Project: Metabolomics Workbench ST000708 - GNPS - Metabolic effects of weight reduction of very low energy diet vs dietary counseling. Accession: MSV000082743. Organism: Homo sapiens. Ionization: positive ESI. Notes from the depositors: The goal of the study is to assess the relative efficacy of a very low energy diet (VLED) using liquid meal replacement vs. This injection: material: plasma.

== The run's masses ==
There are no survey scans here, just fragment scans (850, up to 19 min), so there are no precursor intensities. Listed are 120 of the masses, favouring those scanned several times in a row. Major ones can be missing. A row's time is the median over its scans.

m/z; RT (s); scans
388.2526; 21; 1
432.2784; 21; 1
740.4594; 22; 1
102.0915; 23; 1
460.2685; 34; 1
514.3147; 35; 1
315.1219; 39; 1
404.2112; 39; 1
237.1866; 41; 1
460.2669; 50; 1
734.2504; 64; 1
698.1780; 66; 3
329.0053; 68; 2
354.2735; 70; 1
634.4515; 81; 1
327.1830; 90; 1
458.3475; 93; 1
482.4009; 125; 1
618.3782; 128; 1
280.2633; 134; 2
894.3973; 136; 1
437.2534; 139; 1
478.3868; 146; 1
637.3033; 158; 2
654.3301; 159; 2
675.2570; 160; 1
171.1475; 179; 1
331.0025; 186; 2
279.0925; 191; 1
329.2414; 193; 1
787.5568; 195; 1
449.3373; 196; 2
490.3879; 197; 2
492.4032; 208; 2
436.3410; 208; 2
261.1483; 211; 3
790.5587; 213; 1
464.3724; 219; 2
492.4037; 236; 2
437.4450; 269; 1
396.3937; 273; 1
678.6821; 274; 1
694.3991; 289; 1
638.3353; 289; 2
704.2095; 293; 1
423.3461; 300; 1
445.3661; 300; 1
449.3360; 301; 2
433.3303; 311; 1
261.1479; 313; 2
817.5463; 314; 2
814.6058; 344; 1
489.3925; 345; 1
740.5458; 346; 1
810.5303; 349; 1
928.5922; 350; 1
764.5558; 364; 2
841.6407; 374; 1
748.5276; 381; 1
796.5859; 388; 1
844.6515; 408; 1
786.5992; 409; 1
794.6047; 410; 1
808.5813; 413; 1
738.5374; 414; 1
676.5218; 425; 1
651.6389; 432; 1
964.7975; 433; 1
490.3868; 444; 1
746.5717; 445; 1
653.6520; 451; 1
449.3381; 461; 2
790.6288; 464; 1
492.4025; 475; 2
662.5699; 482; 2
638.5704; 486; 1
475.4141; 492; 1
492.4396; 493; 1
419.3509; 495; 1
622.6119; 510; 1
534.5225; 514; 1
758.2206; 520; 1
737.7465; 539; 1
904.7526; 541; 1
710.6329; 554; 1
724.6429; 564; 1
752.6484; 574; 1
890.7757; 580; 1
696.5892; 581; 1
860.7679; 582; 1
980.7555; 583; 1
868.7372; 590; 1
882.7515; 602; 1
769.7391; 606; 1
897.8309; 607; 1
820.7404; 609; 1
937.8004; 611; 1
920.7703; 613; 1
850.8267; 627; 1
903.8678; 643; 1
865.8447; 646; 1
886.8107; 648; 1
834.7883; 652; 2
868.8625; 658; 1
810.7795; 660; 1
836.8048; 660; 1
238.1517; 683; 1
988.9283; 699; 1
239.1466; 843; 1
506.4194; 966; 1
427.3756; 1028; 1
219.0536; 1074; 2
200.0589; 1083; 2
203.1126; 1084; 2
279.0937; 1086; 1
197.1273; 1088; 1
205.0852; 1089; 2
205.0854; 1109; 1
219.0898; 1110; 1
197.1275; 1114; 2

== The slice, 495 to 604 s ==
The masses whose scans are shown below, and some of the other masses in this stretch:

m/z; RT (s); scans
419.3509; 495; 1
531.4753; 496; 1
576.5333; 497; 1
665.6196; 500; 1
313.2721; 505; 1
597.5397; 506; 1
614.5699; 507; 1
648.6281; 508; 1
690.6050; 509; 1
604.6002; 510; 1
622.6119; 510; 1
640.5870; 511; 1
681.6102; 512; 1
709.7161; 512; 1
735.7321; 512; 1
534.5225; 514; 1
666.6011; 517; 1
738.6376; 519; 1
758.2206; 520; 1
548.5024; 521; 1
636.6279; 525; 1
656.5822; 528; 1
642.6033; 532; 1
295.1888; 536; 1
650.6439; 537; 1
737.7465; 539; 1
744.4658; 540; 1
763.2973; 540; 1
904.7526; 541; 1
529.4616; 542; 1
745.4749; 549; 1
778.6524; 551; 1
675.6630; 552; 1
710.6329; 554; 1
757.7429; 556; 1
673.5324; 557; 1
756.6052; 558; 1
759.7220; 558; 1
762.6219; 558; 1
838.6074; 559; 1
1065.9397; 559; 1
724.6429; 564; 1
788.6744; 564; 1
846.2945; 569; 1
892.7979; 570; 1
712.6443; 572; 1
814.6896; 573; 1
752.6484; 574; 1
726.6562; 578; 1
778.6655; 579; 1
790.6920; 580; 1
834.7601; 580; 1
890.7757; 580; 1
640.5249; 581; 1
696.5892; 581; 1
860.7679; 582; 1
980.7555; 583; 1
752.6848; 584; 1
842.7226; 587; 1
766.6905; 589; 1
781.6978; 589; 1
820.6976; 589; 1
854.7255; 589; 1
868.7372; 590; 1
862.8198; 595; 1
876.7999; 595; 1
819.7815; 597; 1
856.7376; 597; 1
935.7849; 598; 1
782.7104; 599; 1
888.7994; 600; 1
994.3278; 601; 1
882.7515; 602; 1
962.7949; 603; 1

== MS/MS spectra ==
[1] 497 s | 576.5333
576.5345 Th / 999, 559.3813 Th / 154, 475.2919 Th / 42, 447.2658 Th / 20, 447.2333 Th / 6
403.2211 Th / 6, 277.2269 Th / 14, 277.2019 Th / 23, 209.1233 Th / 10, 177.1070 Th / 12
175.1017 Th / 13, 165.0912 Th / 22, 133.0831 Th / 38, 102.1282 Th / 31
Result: Low-mass fragments fit 165.0912 C10H13O2+, 102.1282 C6H16N+.

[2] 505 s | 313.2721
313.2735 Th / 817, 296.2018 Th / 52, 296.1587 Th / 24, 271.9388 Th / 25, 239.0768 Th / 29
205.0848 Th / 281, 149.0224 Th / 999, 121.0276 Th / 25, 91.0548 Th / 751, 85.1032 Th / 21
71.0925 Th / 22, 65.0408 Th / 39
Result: Tentative composition C19H37O3+. This scan alone may not settle the call.

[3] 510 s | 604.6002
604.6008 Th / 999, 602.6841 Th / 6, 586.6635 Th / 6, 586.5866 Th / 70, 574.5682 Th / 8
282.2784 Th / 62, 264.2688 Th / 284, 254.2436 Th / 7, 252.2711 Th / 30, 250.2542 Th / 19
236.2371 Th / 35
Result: Ion formula C40H78NO2+; adduct and structure open. Likely class: Sphingolipids.
Peak assignments:
- 604.6008 C40H78NO2+ precursor
- 282.2784 C18H36NO+
- 264.2688 C18H34N+
- 236.2371 C16H30N+

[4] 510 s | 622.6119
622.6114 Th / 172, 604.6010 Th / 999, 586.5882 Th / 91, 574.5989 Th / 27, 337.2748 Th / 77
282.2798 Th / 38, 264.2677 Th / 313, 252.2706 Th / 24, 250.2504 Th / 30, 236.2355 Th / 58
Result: Cer 18:1;O2/22:0, C40H79NO3, [M+H]+; ceramide by its class-specific fragments. Double-bond positions are not determined.
Peak assignments:
- 622.6114 C40H80NO3+ precursor
- 604.6010 C40H78NO2+ (H2O lost)
- 586.5882 C40H76NO+ (2 H2O lost)
- 337.2748 C21H37O3+
- 264.2677 C18H34N+

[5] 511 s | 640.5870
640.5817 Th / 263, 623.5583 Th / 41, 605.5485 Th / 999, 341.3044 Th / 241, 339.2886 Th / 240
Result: C39H78NO5+; most likely C39H74O5 as [M+NH4]+. No structure assigned. Likely class: Glycerolipids.
Peak assignments:
- 640.5817 C39H78NO5+ precursor
- 623.5583 C39H75O5+ (NH3 lost)
- 605.5485 C39H73O4+ (H2O + NH3 lost)
- 341.3044 C21H41O3+
- 339.2886 C21H39O3+

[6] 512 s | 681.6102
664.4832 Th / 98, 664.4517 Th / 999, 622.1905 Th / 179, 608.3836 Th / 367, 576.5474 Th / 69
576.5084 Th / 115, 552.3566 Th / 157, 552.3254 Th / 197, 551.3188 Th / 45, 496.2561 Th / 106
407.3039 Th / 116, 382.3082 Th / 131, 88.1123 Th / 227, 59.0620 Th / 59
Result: Tentative composition C41H81N2O5+. This ion alone may not settle the call.

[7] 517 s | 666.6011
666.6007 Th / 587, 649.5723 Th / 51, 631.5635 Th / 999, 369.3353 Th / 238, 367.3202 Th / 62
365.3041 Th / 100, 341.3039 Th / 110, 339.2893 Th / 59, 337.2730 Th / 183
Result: diacylglycerol; DG 38:2; C41H76O5; [M+NH4]+.
Peak assignments:
- 666.6007 C41H80NO5+ precursor
- 649.5723 C41H77O5+ (NH3 lost)
- 631.5635 C41H75O4+ (H2O + NH3 lost)
- 369.3353 C23H45O3+
- 367.3202 C23H43O3+
- 365.3041 C23H41O3+
- 341.3039 C21H41O3+
- 339.2893 C21H39O3+
- 337.2730 C21H37O3+

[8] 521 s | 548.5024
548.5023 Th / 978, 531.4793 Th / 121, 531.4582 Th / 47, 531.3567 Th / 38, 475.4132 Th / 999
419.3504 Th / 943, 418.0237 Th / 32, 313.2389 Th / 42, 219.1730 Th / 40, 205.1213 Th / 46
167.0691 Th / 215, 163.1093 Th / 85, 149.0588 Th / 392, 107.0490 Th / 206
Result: [M+NH4]+ of C35H62O3; probably Irganox 1076, CCCCCCCCCCCCCCCCCCOC(=O)CCc1cc(C(C)(C)C)c(O)c(C(C)(C)C)c1 or a near isomer. Likely class: Fatty Acyls.
Peak assignments:
- 548.5023 C35H66NO3+ precursor
- 475.4132 C31H55O3+ (C4H11N lost)
- 419.3504 C27H47O3+
- 219.1730 C15H23O+
- 205.1213 C13H17O2+
- 167.0691 C9H11O3+
- 149.0588 C9H9O2+
- 107.0490 C7H7O+
Chance of each structure for C35H62O3 [M+NH4]+:
- Irganox 1076, CCCCCCCCCCCCCCCCCCOC(=O)CCc1cc(C(C)(C)C)c(O)c(C(C)(C)C)c1: 0.38
- octadecyl 3-(2,3-ditert-butyl-4-hydroxyphenyl)propanoate, CCCCCCCCCCCCCCCCCCOC(=O)CCc1ccc(O)c(C(C)(C)C)c1C(C)(C)C: 0.03
- other: 0.59

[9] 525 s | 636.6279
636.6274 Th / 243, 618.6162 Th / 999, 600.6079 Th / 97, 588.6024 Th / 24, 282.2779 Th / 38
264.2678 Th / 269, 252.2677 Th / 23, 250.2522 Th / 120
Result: Tentatively the lipid Cer 41:1;O2 (C41H81NO3, [M+H]+).
Peak assignments:
- 636.6274 C41H82NO3+ precursor
- 618.6162 C41H80NO2+ (H2O lost)
- 600.6079 C41H78NO+ (2 H2O lost)
- 264.2678 C18H34N+
- 250.2522 C17H32N+

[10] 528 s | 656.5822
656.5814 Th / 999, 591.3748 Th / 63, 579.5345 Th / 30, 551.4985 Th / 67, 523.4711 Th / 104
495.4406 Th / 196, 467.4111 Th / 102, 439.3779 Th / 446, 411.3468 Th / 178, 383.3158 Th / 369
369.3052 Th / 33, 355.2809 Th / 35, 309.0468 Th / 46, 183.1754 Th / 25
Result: [M+NH4]+ of TG 36:0, C39H74O6 (rule-based lipid annotation). Sum composition; the individual chains are not resolved.
Peak assignments:
- 656.5814 C39H78NO6+ precursor
- 579.5345 C37H71O4+ (C2H7NO2 lost)
- 523.4711 C33H63O4+
- 495.4406 C31H59O4+
- 467.4111 C29H55O4+
- 439.3779 C27H51O4+
- 411.3468 C25H47O4+
- 383.3158 C23H43O4+

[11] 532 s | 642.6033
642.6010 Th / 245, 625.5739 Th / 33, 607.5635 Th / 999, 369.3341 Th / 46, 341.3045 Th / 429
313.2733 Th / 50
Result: [M+NH4]+ of DG 18:0_18:0, C39H76O5 (rule-based lipid annotation).
Peak assignments:
- 642.6010 C39H80NO5+ precursor
- 607.5635 C39H75O4+ (H2O + NH3 lost)
- 369.3341 C23H45O3+
- 341.3045 C21H41O3+
- 313.2733 C19H37O3+

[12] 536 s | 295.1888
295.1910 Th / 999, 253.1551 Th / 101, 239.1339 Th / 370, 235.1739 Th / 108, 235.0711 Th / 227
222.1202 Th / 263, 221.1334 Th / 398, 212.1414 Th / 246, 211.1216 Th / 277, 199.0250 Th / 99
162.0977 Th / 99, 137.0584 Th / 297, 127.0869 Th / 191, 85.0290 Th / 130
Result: Low-mass fragments fit 85.0290 C4H5O2+.

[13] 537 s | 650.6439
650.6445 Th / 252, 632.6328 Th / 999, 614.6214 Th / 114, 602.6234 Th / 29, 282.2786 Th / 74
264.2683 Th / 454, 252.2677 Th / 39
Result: Lipid: Cer 18:1;O2/24:0 (C42H83NO3, [M+H]+). Double-bond positions are not determined.
Peak assignments:
- 650.6445 C42H84NO3+ precursor
- 632.6328 C42H82NO2+ (H2O lost)
- 614.6214 C42H80NO+ (2 H2O lost)
- 282.2786 C18H36NO+
- 264.2683 C18H34N+

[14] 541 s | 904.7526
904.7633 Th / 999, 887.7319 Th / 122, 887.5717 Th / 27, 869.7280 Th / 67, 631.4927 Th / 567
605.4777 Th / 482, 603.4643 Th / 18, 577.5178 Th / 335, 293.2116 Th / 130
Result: Tentative composition C55H102NO8+.
Peak assignments:
- 904.7633 C55H102NO8+ precursor
- 887.7319 C55H99O8+ (NH3 lost)
- 631.4927 C39H67O6+
- 605.4777 C37H65O6+
- 577.5178 C37H69O4+
- 293.2116 C18H29O3+

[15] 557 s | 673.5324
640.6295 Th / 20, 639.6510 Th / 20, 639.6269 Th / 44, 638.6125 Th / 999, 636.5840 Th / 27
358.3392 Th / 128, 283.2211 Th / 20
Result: Reads as inorganic or metal-containing ion.

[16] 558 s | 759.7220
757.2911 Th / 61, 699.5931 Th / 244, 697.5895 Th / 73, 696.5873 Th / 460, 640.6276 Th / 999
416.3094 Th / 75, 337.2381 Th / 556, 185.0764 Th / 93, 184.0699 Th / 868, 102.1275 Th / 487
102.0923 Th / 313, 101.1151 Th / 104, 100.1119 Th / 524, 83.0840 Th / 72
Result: Low-mass fragments fit 102.1275 C6H16N+, 100.1119 C6H14N+.

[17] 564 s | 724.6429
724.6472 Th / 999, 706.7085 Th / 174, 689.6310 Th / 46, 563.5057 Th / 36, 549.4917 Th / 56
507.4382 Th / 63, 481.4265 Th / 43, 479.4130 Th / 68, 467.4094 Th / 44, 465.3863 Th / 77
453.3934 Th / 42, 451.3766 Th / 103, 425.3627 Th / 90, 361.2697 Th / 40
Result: Ion formula C44H86NO6+; adduct and structure open.

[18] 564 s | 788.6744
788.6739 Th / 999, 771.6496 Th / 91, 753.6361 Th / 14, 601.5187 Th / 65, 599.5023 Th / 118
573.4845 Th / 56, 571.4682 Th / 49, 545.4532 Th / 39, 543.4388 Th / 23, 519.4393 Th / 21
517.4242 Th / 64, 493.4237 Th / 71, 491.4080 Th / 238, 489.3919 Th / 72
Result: Level 3: TG 46:4 | C49H86O6 | [M+NH4]+. Sum composition; the individual chains are not resolved.
Peak assignments:
- 788.6739 C49H90NO6+ precursor
- 771.6496 C49H87O6+ (NH3 lost)
- 753.6361 C49H85O5+ (H2O + NH3 lost)
- 601.5187 C39H69O4+
- 599.5023 C39H67O4+
- 573.4845 C37H65O4+
- 571.4682 C37H63O4+
- 545.4532 C35H61O4+
- 543.4388 C35H59O4+
- 519.4393 C33H59O4+
- 517.4242 C33H57O4+
- 493.4237 C31H57O4+
- 491.4080 C31H55O4+
- 489.3919 C31H53O4+

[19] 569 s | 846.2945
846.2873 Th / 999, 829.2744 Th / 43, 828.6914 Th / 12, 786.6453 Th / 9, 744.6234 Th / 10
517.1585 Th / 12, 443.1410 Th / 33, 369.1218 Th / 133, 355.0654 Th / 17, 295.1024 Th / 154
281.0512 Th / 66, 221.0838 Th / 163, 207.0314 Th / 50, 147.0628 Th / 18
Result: Reads as siloxane background ion.

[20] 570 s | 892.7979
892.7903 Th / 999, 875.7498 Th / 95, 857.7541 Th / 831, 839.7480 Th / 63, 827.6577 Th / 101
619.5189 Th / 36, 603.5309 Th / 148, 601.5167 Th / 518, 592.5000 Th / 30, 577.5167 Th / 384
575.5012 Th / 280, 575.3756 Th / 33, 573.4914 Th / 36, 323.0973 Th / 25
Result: C55H106NO7+; most likely C55H102O7 as [M+NH4]+. No structure assigned. Likely class: Glycerolipids.
Peak assignments:
- 892.7903 C55H106NO7+ precursor
- 857.7541 C55H101O6+ (H2O + NH3 lost)
- 839.7480 C55H99O5+ (2 H2O + NH3 lost)
- 603.5309 C39H71O4+
- 577.5167 C37H69O4+
- 575.5012 C37H67O4+

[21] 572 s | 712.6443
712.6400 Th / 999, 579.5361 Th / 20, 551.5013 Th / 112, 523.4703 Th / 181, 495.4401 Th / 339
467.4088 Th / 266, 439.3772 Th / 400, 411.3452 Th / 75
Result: Level 3: TG 40:0 | C43H82O6 | [M+NH4]+. Sum composition; the individual chains are not resolved.
Peak assignments:
- 712.6400 C43H86NO6+ precursor
- 551.5013 C35H67O4+
- 523.4703 C33H63O4+
- 495.4401 C31H59O4+
- 467.4088 C29H55O4+
- 439.3772 C27H51O4+
- 411.3452 C25H47O4+

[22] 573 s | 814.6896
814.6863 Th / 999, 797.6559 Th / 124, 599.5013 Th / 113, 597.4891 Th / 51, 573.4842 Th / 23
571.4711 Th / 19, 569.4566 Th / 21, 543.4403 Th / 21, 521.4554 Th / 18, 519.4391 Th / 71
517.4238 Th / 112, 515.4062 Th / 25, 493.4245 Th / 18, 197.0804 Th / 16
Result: Level 3: TG 48:5 | C51H88O6 | [M+NH4]+.
Peak assignments:
- 814.6863 C51H92NO6+ precursor
- 599.5013 C39H67O4+
- 597.4891 C39H65O4+
- 573.4842 C37H65O4+
- 571.4711 C37H63O4+
- 569.4566 C37H61O4+
- 543.4403 C35H59O4+
- 521.4554 C33H61O4+
- 519.4391 C33H59O4+
- 517.4238 C33H57O4+
- 515.4062 C33H55O4+
- 493.4245 C31H57O4+
- 197.0804 C10H13O4+

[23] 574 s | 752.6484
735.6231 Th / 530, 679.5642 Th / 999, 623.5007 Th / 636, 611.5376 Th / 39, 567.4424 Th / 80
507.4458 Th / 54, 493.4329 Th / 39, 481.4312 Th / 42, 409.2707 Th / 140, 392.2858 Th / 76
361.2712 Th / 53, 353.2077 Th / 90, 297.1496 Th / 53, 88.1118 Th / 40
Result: Tentative formulas, best first: C44H86N3O6+ 0.33. Mass differences fit NH3 to 735.6231.

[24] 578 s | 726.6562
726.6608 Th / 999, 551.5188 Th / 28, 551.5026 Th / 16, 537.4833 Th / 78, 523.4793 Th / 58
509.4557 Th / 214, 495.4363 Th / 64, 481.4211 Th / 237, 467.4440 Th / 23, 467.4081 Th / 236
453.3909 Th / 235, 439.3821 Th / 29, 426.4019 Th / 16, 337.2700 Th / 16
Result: Level 3: TG 41:0 | C44H84O6 | [M+NH4]+. Only the total of carbons and double bonds is known.
Peak assignments:
- 726.6608 C44H88NO6+ precursor
- 551.5026 C35H67O4+
- 509.4557 C32H61O4+
- 467.4440 C30H59O3+
- 467.4081 C29H55O4+
- 453.3909 C28H53O4+

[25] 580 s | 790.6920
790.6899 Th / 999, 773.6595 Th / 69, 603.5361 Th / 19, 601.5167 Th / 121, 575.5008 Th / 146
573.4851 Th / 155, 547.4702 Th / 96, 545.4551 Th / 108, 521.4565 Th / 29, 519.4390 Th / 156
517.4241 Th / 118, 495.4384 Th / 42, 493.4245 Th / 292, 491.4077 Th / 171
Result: triacylglycerol; TG 46:3; C49H88O6; [M+NH4]+. Only the total of carbons and double bonds is known.
Peak assignments:
- 790.6899 C49H92NO6+ precursor
- 603.5361 C39H71O4+
- 601.5167 C39H69O4+
- 575.5008 C37H67O4+
- 573.4851 C37H65O4+
- 547.4702 C35H63O4+
- 545.4551 C35H61O4+
- 521.4565 C33H61O4+
- 519.4390 C33H59O4+
- 517.4241 C33H57O4+
- 495.4384 C31H59O4+
- 493.4245 C31H57O4+
- 491.4077 C31H55O4+

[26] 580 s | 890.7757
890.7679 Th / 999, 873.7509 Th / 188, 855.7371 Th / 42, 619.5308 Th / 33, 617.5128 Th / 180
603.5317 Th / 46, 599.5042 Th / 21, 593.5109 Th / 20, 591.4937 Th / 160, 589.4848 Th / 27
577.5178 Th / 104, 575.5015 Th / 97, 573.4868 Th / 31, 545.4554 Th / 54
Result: Mass differences fit NH3 to 873.7509, H2O + NH3 to 855.7371.

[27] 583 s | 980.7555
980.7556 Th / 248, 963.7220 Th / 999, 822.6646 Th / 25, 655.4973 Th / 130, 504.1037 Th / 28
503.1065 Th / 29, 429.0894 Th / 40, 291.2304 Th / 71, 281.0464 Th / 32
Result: Tentative composition C58H103NNaO9+. This ion alone may not settle the call.
Peak assignments:
- 980.7556 C58H103NNaO9+ precursor
- 963.7220 C58H100NaO9+ (NH3 lost)

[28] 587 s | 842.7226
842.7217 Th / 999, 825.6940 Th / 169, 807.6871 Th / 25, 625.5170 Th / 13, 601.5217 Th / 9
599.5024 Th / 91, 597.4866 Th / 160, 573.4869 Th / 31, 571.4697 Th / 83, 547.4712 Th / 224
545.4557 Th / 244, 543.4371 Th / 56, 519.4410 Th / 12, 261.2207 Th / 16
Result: triacylglycerol; TG 50:5; C53H92O6; [M+NH4]+. Sum composition; the individual chains are not resolved.
Peak assignments:
- 842.7217 C53H96NO6+ precursor
- 825.6940 C53H93O6+ (NH3 lost)
- 807.6871 C53H91O5+ (H2O + NH3 lost)
- 625.5170 C41H69O4+
- 599.5024 C39H67O4+
- 597.4866 C39H65O4+
- 573.4869 C37H65O4+
- 571.4697 C37H63O4+
- 547.4712 C35H63O4+
- 545.4557 C35H61O4+
- 543.4371 C35H59O4+
- 519.4410 C33H59O4+
- 261.2207 C18H29O+

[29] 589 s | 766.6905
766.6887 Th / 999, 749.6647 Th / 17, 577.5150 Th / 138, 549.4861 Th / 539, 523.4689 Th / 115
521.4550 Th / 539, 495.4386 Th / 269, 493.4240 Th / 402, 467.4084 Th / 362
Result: Lipid: TG 44:1 (C47H88O6, [M+NH4]+). Sum composition; the individual chains are not resolved.
Peak assignments:
- 766.6887 C47H92NO6+ precursor
- 577.5150 C37H69O4+
- 549.4861 C35H65O4+
- 523.4689 C33H63O4+
- 521.4550 C33H61O4+
- 495.4386 C31H59O4+
- 493.4240 C31H57O4+
- 467.4084 C29H55O4+

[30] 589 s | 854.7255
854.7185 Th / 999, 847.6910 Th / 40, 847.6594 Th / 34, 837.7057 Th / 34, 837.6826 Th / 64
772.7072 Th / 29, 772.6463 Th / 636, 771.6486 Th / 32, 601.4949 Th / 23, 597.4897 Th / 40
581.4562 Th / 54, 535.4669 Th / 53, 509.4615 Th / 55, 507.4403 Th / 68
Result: Tentative composition C54H96NO6+. Likely class: Glycerolipids. This scan alone may not settle the call.
Peak assignments:
- 854.7185 C54H96NO6+ precursor
- 772.6463 C48H86NO6+ (C6H10 lost)
- 771.6486 C49H87O6+ (C5H9N lost)
- 597.4897 C39H65O4+
- 581.4562 C38H61O4+
- 507.4403 C32H59O4+

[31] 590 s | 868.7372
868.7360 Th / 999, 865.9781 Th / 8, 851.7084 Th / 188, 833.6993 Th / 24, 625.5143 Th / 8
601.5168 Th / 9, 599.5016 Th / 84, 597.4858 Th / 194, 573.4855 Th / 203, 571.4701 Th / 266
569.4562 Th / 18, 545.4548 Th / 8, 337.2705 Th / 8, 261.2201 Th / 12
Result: [M+NH4]+ of TG 52:6, C55H94O6 (rule-based lipid annotation). Sum composition; the individual chains are not resolved.
Peak assignments:
- 868.7360 C55H98NO6+ precursor
- 851.7084 C55H95O6+ (NH3 lost)
- 833.6993 C55H93O5+ (H2O + NH3 lost)
- 599.5016 C39H67O4+
- 597.4858 C39H65O4+
- 573.4855 C37H65O4+
- 571.4701 C37H63O4+
- 569.4562 C37H61O4+
- 261.2201 C18H29O+

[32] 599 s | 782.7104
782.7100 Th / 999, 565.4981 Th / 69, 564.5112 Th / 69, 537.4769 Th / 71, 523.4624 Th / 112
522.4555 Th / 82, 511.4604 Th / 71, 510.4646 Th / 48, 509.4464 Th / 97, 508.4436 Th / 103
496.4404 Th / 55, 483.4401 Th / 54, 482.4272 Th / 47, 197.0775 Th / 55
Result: Tentative composition C48H94NO6+. The selected precursor is its M+2 isotope peak.

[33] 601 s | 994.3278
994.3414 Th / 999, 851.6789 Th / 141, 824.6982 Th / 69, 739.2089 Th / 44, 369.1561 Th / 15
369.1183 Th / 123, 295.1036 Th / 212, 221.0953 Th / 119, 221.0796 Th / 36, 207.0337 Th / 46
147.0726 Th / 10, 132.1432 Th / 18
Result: Reads as siloxane background ion. This scan alone may not settle the call.

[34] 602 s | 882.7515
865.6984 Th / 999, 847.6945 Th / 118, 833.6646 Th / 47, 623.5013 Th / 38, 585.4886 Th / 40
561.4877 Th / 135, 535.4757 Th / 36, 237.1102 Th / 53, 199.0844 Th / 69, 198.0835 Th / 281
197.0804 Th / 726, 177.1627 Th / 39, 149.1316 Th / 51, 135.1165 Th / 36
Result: Ion formula C56H100NO6+; adduct and structure open. This scan alone may not settle the call.

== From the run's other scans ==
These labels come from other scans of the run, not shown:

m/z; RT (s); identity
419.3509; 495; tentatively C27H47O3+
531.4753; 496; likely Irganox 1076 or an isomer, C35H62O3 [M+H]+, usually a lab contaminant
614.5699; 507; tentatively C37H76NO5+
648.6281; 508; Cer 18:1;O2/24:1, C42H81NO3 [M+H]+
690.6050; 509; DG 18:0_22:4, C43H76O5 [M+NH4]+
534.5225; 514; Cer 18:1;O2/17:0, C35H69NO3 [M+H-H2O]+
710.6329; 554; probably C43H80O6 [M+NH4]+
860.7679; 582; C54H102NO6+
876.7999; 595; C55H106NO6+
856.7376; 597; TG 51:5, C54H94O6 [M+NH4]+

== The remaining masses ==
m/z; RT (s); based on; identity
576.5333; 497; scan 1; no label
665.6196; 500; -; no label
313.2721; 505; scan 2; tentatively C19H37O3+
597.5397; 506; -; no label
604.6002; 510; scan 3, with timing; probably [M+H-H2O]+ of the molecule that gives 622.6119 (Cer 18:1;O2/22:0)
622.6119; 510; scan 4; Cer 18:1;O2/22:0, C40H79NO3 [M+H]+
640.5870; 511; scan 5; probably C39H74O5 [M+NH4]+
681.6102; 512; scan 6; tentatively C41H81N2O5+
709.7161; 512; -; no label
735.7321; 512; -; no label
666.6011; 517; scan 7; DG 38:2, C41H76O5 [M+NH4]+
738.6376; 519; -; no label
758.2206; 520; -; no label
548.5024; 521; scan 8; likely Irganox 1076 or an isomer, C35H62O3 [M+NH4]+, usually a lab contaminant
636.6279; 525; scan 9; tentatively Cer 41:1;O2, C41H81NO3 [M+H]+
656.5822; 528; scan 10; TG 36:0, C39H74O6 [M+NH4]+
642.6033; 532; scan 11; DG 18:0_18:0, C39H76O5 [M+NH4]+
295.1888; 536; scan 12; no label
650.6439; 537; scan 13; Cer 18:1;O2/24:0, C42H83NO3 [M+H]+
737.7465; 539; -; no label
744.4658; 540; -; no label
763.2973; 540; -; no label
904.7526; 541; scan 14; tentatively C55H102NO8+
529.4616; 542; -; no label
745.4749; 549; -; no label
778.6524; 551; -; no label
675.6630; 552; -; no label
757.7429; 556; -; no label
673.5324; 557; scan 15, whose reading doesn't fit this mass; no label
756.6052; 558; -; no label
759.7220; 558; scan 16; no label
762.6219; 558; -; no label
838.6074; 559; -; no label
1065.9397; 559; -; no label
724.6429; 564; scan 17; probably C44H86NO6+
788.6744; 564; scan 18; TG 46:4, C49H86O6 [M+NH4]+
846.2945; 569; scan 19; probably a siloxane background ion
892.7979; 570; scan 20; probably C55H102O7 [M+NH4]+
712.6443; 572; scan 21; TG 40:0, C43H82O6 [M+NH4]+
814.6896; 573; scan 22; TG 48:5, C51H88O6 [M+NH4]+
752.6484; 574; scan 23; no label
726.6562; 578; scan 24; TG 41:0, C44H84O6 [M+NH4]+
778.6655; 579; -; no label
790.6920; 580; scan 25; TG 46:3, C49H88O6 [M+NH4]+
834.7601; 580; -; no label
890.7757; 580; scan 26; no label
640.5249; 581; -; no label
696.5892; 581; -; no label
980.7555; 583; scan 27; tentatively C58H103NNaO9+
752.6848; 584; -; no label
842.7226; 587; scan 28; TG 50:5, C53H92O6 [M+NH4]+
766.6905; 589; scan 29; TG 44:1, C47H88O6 [M+NH4]+
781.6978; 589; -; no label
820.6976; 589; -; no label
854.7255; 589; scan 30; tentatively C54H96NO6+
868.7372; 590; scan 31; TG 52:6, C55H94O6 [M+NH4]+
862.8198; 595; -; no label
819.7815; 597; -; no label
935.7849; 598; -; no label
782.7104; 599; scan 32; perhaps an isotope peak of C48H94NO6+
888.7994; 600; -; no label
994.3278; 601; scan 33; probably a siloxane background ion
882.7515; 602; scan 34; probably C56H100NO6+
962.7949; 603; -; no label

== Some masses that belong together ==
- At 510 s, 2 masses probably come from one molecule, Cer 18:1;O2/22:0 (C40H79NO3): 622.6119 [M+H]+ and 604.6002 [M+H-H2O]+.